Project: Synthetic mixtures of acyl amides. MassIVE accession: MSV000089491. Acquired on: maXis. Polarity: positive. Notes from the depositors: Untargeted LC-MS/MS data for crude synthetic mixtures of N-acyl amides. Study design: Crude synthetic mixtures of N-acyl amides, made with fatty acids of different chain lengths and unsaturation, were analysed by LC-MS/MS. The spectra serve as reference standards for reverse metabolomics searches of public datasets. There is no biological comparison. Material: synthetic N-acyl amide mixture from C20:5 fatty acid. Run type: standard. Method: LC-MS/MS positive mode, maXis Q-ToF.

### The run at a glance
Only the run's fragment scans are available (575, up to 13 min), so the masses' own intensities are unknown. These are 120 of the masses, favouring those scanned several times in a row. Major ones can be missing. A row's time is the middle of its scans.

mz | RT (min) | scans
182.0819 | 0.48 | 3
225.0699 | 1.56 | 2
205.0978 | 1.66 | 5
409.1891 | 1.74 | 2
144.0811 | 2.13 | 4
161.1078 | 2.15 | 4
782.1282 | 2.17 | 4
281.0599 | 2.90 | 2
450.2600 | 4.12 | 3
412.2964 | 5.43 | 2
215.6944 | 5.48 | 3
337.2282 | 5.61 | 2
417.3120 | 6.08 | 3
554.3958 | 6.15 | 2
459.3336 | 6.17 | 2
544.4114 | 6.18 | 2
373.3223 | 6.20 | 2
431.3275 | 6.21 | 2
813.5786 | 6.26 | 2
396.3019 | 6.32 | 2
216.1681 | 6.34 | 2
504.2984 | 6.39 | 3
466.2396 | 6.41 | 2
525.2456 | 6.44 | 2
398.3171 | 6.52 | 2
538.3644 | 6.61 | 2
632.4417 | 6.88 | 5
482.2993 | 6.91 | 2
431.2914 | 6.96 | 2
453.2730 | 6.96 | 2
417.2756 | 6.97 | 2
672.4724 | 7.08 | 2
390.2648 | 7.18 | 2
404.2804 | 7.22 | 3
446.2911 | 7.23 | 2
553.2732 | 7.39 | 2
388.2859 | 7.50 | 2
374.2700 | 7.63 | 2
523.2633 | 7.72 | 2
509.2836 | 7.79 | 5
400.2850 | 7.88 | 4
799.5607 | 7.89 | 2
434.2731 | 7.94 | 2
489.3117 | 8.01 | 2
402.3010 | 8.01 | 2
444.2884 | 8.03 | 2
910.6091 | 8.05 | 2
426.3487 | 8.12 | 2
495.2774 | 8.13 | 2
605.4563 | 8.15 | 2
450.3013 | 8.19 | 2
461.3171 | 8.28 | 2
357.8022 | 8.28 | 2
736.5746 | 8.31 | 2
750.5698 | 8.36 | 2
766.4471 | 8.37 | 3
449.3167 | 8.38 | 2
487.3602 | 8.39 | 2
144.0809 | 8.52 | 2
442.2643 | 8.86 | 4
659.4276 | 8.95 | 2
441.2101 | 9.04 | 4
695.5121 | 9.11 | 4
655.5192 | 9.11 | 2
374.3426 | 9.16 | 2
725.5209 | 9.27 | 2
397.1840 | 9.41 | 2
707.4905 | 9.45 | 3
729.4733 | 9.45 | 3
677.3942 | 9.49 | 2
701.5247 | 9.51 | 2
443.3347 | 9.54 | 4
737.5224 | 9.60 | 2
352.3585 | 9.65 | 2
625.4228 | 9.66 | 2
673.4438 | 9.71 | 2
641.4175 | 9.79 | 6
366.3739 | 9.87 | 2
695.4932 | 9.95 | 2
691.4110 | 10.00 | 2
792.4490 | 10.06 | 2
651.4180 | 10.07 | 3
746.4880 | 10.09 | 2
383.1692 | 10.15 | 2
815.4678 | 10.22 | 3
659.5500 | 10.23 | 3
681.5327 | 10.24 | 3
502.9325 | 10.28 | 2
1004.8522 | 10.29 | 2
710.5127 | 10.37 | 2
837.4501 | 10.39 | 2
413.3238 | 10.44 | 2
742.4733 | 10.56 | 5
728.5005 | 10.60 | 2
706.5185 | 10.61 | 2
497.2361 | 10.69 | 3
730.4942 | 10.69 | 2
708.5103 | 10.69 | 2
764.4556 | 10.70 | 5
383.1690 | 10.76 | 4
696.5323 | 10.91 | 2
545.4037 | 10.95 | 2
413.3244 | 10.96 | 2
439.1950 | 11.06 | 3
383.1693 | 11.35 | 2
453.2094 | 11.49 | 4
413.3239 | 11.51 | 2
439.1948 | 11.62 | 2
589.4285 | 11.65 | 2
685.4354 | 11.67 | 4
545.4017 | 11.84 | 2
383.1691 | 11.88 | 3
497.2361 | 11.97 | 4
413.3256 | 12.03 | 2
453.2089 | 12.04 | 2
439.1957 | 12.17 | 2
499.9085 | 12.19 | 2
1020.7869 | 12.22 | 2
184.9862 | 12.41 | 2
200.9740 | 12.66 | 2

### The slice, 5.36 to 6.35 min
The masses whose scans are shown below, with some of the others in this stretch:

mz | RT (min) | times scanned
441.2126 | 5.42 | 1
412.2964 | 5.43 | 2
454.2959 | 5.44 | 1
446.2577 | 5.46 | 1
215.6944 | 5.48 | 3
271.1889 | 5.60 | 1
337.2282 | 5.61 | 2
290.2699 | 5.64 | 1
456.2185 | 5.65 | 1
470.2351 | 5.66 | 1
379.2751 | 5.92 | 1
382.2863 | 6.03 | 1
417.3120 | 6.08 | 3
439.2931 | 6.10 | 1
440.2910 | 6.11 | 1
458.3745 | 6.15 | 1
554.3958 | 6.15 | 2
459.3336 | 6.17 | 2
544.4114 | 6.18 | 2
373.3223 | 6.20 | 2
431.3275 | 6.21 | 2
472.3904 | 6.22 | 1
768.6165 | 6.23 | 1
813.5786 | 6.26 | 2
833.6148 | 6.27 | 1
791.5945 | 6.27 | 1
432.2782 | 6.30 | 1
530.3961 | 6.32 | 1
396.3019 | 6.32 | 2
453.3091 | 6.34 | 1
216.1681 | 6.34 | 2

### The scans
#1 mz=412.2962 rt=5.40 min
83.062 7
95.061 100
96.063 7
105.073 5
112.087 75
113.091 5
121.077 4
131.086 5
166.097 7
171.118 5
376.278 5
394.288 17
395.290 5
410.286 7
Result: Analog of *NCCc1ncc[nH]1 with * = one 20:5 acyl chain; mass difference +15.9949, +O. (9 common, 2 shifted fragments) Likely C25H37N3O2, observed as [M+H]+. Likely change: an extra oxygen (hydroxylated or oxidized form). The formula is firmer than the structure.
Peak assignments:
394.288: C25H36N3O+ loss of H2O
131.086: C10H11+
112.087: C5H10N3+
95.061: C5H7N2+

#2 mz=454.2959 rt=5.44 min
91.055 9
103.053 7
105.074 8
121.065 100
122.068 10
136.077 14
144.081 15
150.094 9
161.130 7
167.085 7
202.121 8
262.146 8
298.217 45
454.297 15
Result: C28H40NO4+; most likely C28H39NO4 as [M+H]+. No structure assigned.
Peak assignments:
454.297: C28H40NO4+ (precursor)
298.217: C20H28NO+
144.081: C10H10N+
121.065: C8H9O+
91.055: C7H7+
Structure candidates for C28H39NO4 [M+H]+, most likely first:
CCC(=O)N(CCC(c1ccc(OC)cc1)C1CCOC(C)(C)C1)Cc1ccc(OC)cc1, p=0.29
CCC(=O)N(CCC(c1ccccc1OC)C1CCOC(C)(C)C1)Cc1ccc(OC)cc1, p=0.23
none of these, p=0.48

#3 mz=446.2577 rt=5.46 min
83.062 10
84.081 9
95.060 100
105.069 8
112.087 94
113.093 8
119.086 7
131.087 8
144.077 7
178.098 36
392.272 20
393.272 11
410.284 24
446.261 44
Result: By mass alone: 119.086 C9H11+, 112.087 C5H10N3+, 95.060 C5H7N2+, 84.081 C5H10N+.

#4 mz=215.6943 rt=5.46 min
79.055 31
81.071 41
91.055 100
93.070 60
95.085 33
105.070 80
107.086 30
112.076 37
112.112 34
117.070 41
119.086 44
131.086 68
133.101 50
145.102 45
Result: Unknown.

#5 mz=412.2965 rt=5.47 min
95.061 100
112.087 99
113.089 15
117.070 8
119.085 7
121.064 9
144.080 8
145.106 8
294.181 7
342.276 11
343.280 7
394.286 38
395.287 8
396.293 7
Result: Mass differences fit H2O to 394.286. Formula candidates: C25H38N3O2+ 0.76. The first would be C25H37N3O2 as [M+H]+. Under C25H38N3O2+: assigned ions: 394.286 C25H36N3O+, 119.085 C9H11+, 117.070 C9H9+, 112.087 C5H10N3+, 95.061 C5H7N2+.

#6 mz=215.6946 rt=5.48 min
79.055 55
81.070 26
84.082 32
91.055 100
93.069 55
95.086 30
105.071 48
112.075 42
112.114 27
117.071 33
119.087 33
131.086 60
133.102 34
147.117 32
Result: No annotation.

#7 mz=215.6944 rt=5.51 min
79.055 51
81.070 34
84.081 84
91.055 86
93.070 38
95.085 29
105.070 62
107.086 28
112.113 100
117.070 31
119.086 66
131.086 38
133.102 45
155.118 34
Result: No annotation.

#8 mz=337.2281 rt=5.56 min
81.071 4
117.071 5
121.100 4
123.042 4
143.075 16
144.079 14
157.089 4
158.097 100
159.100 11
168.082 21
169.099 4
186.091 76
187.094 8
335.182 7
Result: Tentative composition C22H29N2O+.
Peak assignments:
186.091: C12H12NO+
168.082: C12H10N+
158.097: C11H12N+
117.071: C9H9+
81.071: C6H9+

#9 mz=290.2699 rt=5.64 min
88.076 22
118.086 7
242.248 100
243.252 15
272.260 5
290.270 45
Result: C16H36NO3+; most likely C16H35NO3 as [M+H]+. No structure assigned. Class: Organonitrogen compounds.
Peak assignments:
290.270: C16H36NO3+ (precursor)
272.260: C16H34NO2+ loss of H2O
242.248: C15H32NO+ loss of CH4O2
118.086: C5H12NO2+
88.076: C4H10NO+
Structure candidates for C16H35NO3 [M+H]+, most likely first:
N,N-bis(2-hydroxyethyl)dodecan-1-amine oxide, CCCCCCCCCCCC[N+]([O-])(CCO)CCO, p=0.46
none of these, p=0.54

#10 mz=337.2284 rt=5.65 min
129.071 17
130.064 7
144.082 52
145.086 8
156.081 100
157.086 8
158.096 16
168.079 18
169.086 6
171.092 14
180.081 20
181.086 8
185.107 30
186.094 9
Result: Tentative composition C22H29N2O+. This scan alone may not settle the call.
Peak assignments:
185.107: C12H13N2+
180.081: C13H10N+
171.092: C11H11N2+
158.096: C11H12N+
156.081: C11H10N+
144.082: C10H10N+

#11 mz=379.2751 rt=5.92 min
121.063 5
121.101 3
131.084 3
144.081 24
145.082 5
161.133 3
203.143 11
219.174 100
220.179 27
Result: C25H35N2O+; most likely C25H34N2O as [M+H]+. No structure assigned. Class: Indoles and derivatives.
Peak assignments:
219.174: C15H23O+
203.143: C14H19O+
144.081: C10H10N+
Structure candidates for C25H34N2O [M+H]+, most likely first:
CC(C)(C)c1cc(CNCCc2c[nH]c3ccccc23)cc(C(C)(C)C)c1O (in silico), p=0.21
none of these, p=0.79

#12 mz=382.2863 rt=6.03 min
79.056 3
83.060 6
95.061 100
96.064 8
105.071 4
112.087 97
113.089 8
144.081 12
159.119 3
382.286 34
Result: C24H36N3O+; most likely C24H35N3O as [M+H]+. No structure assigned.
Peak assignments:
382.286: C24H36N3O+ (precursor)
144.081: C10H10N+
112.087: C5H10N3+
105.071: C8H9+
95.061: C5H7N2+
83.060: C4H7N2+

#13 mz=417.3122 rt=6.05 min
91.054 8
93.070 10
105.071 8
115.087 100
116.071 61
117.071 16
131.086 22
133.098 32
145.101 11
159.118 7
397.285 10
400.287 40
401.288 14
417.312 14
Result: C25H41N2O3+; most likely C25H40N2O3 as [M+H]+. No structure assigned. Class: Carboxylic acids and derivatives.
Peak assignments:
417.312: C25H41N2O3+ (precursor)
400.287: C25H38NO3+ loss of NH3
159.118: C12H15+
145.101: C11H13+
133.098: C5H13N2O2+
131.086: C10H11+
117.071: C9H9+
116.071: C5H10NO2+
115.087: C5H11N2O+
105.071: C8H9+
93.070: C7H9+
91.054: C7H7+

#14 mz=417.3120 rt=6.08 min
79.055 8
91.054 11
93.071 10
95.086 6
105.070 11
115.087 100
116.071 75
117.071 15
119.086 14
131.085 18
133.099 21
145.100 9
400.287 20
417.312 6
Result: C25H41N2O3+; most likely C25H40N2O3 as [M+H]+. No structure assigned. Class: Carboxylic acids and derivatives.
Peak assignments:
417.312: C25H41N2O3+ (precursor)
400.287: C25H38NO3+ loss of NH3
131.085: C10H11+
119.086: C9H11+
117.071: C9H9+
116.071: C5H10NO2+
115.087: C5H11N2O+
105.070: C8H9+
95.086: C7H11+
93.071: C7H9+
91.054: C7H7+
79.055: C6H7+

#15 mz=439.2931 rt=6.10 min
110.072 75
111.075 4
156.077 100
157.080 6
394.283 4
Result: Comes out with scan 13, and the two masses fit one molecule, C25H40N2O3, as [M+H]+ there and [M+Na]+ here. So this ion is probably C25H40N2NaO3+.

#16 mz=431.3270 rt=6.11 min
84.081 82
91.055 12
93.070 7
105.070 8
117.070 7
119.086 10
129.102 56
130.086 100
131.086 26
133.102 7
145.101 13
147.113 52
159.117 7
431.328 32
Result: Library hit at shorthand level: FA 20:5 amide of lysine | C26H42N2O3 | [M+H]+. Compound class: N-acyl amide.
Peak assignments:
431.328: C26H43N2O3+ (precursor)
159.117: C12H15+
147.113: C6H15N2O2+
145.101: C11H13+
133.102: C10H13+
131.086: C10H11+
130.086: C6H12NO2+
129.102: C6H13N2O+
119.086: C9H11+
117.070: C9H9+
105.070: C8H9+
93.070: C7H9+
91.055: C7H7+
84.081: C5H10N+

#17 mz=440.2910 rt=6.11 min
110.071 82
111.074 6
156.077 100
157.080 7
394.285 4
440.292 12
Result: C26H38N3O3+; most likely C26H37N3O3 as [M+H]+. No structure assigned. Class: Carboxylic acids and derivatives.
Peak assignments:
440.292: C26H38N3O3+ (precursor)
394.285: C25H36N3O+ loss of CH2O2
156.077: C6H10N3O2+
110.071: C5H8N3+

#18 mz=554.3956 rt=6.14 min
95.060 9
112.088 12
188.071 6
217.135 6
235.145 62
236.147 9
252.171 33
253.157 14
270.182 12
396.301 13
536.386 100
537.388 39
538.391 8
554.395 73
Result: Tentative composition C33H52N3O4+.
Peak assignments:
554.395: C33H52N3O4+ (precursor)
536.386: C33H50N3O3+ loss of H2O
396.301: C25H38N3O+
270.182: C13H24N3O3+
253.157: C16H19N3+•
252.171: C13H22N3O2+
235.145: C13H19N2O2+
217.135: C13H17N2O+
188.071: C11H10NO2+
112.088: C5H10N3+
95.060: C5H7N2+

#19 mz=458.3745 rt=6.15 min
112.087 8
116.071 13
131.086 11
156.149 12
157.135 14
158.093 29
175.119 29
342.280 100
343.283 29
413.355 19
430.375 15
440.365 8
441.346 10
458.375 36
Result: Composition C28H48N3O2+; not identified further.
Peak assignments:
458.375: C28H48N3O2+ (precursor)
440.365: C28H46N3O+ loss of H2O
413.355: C27H45N2O+ loss of CH3NO
342.280: C23H36NO+
158.093: C6H12N3O2+
156.149: C8H18N3+
131.086: C10H11+
116.071: C5H10NO2+
112.087: C5H10N3+

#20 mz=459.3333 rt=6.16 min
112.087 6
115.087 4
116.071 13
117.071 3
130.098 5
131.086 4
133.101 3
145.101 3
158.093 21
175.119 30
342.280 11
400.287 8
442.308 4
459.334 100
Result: C26H43N4O3+; most likely C26H42N4O3 as [M+H]+. No structure assigned. Class: Carboxylic acids and derivatives.
Peak assignments:
459.334: C26H43N4O3+ (precursor)
442.308: C26H40N3O3+ loss of NH3
400.287: C25H38NO3+ loss of CH5N3
342.280: C23H36NO+
175.119: C6H15N4O2+
158.093: C6H12N3O2+
145.101: C11H13+
133.101: C10H13+
131.086: C10H11+
130.098: C5H12N3O+
117.071: C9H9+
116.071: C5H10NO2+
115.087: C5H11N2O+
112.087: C5H10N3+

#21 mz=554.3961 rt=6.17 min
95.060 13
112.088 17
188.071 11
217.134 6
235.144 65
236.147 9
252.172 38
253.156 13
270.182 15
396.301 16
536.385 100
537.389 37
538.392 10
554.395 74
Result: Tentative composition C33H52N3O4+.
Peak assignments:
554.395: C33H52N3O4+ (precursor)
536.385: C33H50N3O3+ loss of H2O
396.301: C25H38N3O+
270.182: C13H24N3O3+
253.156: C13H21N2O3+
252.172: C13H22N3O2+
235.144: C13H19N2O2+
217.134: C13H17N2O+
188.071: C11H10NO2+
112.088: C5H10N3+
95.060: C5H7N2+

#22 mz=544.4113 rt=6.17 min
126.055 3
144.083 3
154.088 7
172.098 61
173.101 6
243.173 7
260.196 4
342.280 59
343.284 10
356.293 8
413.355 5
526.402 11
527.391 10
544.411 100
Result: Mass differences fit H2O to 526.402. Formula candidates: C32H54N3O4+ 0.60. The first would be C32H53N3O4 as [M+H]+. Under C32H54N3O4+: fragments: 526.402 C32H52N3O3+, 413.355 C27H45N2O+, 342.280 C23H36NO+, 172.098 C8H14NO3+, 126.055 C6H8NO2+.

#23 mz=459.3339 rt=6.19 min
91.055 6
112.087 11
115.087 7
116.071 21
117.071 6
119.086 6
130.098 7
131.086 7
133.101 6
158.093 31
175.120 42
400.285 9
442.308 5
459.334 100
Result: C26H43N4O3+; most likely C26H42N4O3 as [M+H]+. No structure assigned. Class: Carboxylic acids and derivatives.
Peak assignments:
459.334: C26H43N4O3+ (precursor)
442.308: C26H40N3O3+ loss of NH3
400.285: C25H38NO3+ loss of CH5N3
175.120: C6H15N4O2+
158.093: C6H12N3O2+
133.101: C10H13+
131.086: C10H11+
130.098: C5H12N3O+
119.086: C9H11+
116.071: C5H10NO2+
115.087: C5H11N2O+
112.087: C5H10N3+
91.055: C7H7+

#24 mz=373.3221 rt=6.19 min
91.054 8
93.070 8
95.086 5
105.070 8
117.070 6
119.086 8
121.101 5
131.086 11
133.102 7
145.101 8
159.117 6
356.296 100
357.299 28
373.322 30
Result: Tentatively the lipid FA 20:5 amide of putrescine (C24H40N2O, [M+H]+).
Peak assignments:
373.322: C24H41N2O+ (precursor)
356.296: C24H38NO+ loss of NH3
159.117: C12H15+
145.101: C11H13+
133.102: C10H13+
131.086: C10H11+
121.101: C9H13+
119.086: C9H11+
117.070: C9H9+
105.070: C8H9+
95.086: C7H11+
93.070: C7H9+
91.054: C7H7+

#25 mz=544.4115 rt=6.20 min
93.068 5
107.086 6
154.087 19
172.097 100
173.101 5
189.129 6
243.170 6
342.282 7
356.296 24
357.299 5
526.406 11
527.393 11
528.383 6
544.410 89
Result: By mass alone: 172.097 C8H14NO3+, 154.087 C8H12NO2+, 107.086 C8H11+. Formula candidates: C32H54N3O4+ 0.24.

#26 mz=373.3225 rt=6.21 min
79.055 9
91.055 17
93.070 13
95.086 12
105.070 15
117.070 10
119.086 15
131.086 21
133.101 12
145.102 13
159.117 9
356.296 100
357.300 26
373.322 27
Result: Tentatively the lipid FA 20:5 amide of putrescine (C24H40N2O, [M+H]+).
Peak assignments:
373.322: C24H41N2O+ (precursor)
356.296: C24H38NO+ loss of NH3
159.117: C12H15+
145.102: C11H13+
133.101: C10H13+
131.086: C10H11+
119.086: C9H11+
117.070: C9H9+
105.070: C8H9+
95.086: C7H11+
93.070: C7H9+
91.055: C7H7+
79.055: C6H7+

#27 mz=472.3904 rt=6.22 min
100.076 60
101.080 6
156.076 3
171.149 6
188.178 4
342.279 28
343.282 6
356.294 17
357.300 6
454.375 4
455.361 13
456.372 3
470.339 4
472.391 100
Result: Tentative composition C29H50N3O2+.
Peak assignments:
472.391: C29H50N3O2+ (precursor)
356.294: C24H38NO+
342.279: C23H36NO+
171.149: C9H19N2O+
100.076: C5H10NO+

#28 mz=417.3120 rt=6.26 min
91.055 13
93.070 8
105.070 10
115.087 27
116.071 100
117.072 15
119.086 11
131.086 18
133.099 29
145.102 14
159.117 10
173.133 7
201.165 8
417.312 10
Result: Composition C25H41N2O3+; not identified further. Class: Carboxylic acids and derivatives.
Peak assignments:
417.312: C25H41N2O3+ (precursor)
201.165: C15H21+
173.133: C13H17+
159.117: C12H15+
145.102: C11H13+
131.086: C10H11+
119.086: C9H11+
116.071: C5H10NO2+
115.087: C5H11N2O+
105.070: C8H9+
93.070: C7H9+
91.055: C7H7+

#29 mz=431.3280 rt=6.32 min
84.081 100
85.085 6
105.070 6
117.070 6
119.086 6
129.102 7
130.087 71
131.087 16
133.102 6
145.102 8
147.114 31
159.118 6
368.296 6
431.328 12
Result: FA 20:5 amide of lysine, C26H42N2O3, [M+H]+ (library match). The chain is known only by its carbons and double bonds. Compound class: N-acyl amide.
Peak assignments:
431.328: C26H43N2O3+ (precursor)
368.296: C25H38NO+ loss of CH5NO2
159.118: C12H15+
147.114: C6H15N2O2+
145.102: C11H13+
133.102: C10H13+
130.087: C6H12NO2+
129.102: C6H13N2O+
119.086: C9H11+
117.070: C9H9+
105.070: C8H9+
84.081: C5H10N+

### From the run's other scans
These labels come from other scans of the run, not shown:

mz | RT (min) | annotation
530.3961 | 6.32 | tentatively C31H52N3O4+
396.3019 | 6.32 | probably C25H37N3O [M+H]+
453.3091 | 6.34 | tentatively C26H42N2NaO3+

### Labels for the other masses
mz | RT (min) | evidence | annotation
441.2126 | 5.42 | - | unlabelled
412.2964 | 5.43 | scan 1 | probably C25H37N3O2 [M+H]+
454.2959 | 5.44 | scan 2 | probably C28H39NO4 [M+H]+
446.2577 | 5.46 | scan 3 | unlabelled
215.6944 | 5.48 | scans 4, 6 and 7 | unlabelled
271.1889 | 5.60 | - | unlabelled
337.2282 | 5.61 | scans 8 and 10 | tentatively C22H29N2O+
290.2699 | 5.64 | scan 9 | probably C16H35NO3 [M+H]+
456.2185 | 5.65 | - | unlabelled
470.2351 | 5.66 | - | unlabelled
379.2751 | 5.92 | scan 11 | probably C25H34N2O [M+H]+
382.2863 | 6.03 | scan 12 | probably C24H35N3O [M+H]+
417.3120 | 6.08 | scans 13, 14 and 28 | probably C25H40N2O3 [M+H]+
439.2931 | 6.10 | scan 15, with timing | probably [M+Na]+ of the molecule that gives 417.3120 (C25H40N2O3)
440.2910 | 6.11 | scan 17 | probably C26H37N3O3 [M+H]+
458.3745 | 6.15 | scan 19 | C28H48N3O2+
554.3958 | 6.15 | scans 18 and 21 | tentatively C33H52N3O4+
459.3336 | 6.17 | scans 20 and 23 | probably C26H42N4O3 [M+H]+
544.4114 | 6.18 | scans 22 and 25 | unlabelled
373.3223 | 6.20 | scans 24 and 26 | tentatively FA 20:5 amide of putrescine, C24H40N2O [M+H]+
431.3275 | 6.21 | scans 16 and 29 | putatively FA 20:5 amide of lysine, C26H42N2O3 [M+H]+
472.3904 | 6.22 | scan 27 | tentatively C29H50N3O2+
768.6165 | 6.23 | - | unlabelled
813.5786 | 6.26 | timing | probably [2M+Na]+ of the molecule that gives 396.3019 (C25H37N3O)
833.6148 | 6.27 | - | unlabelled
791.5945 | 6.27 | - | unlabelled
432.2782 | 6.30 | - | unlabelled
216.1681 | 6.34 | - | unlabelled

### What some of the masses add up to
- At 6.08 min, 2 masses probably come from one molecule, C25H40N2O3: 417.3120 [M+H]+ and 439.2931 [M+Na]+.
- At 6.32 min, 2 masses probably come from one molecule, C25H37N3O: 396.3019 [M+H]+ and 813.5786 [2M+Na]+.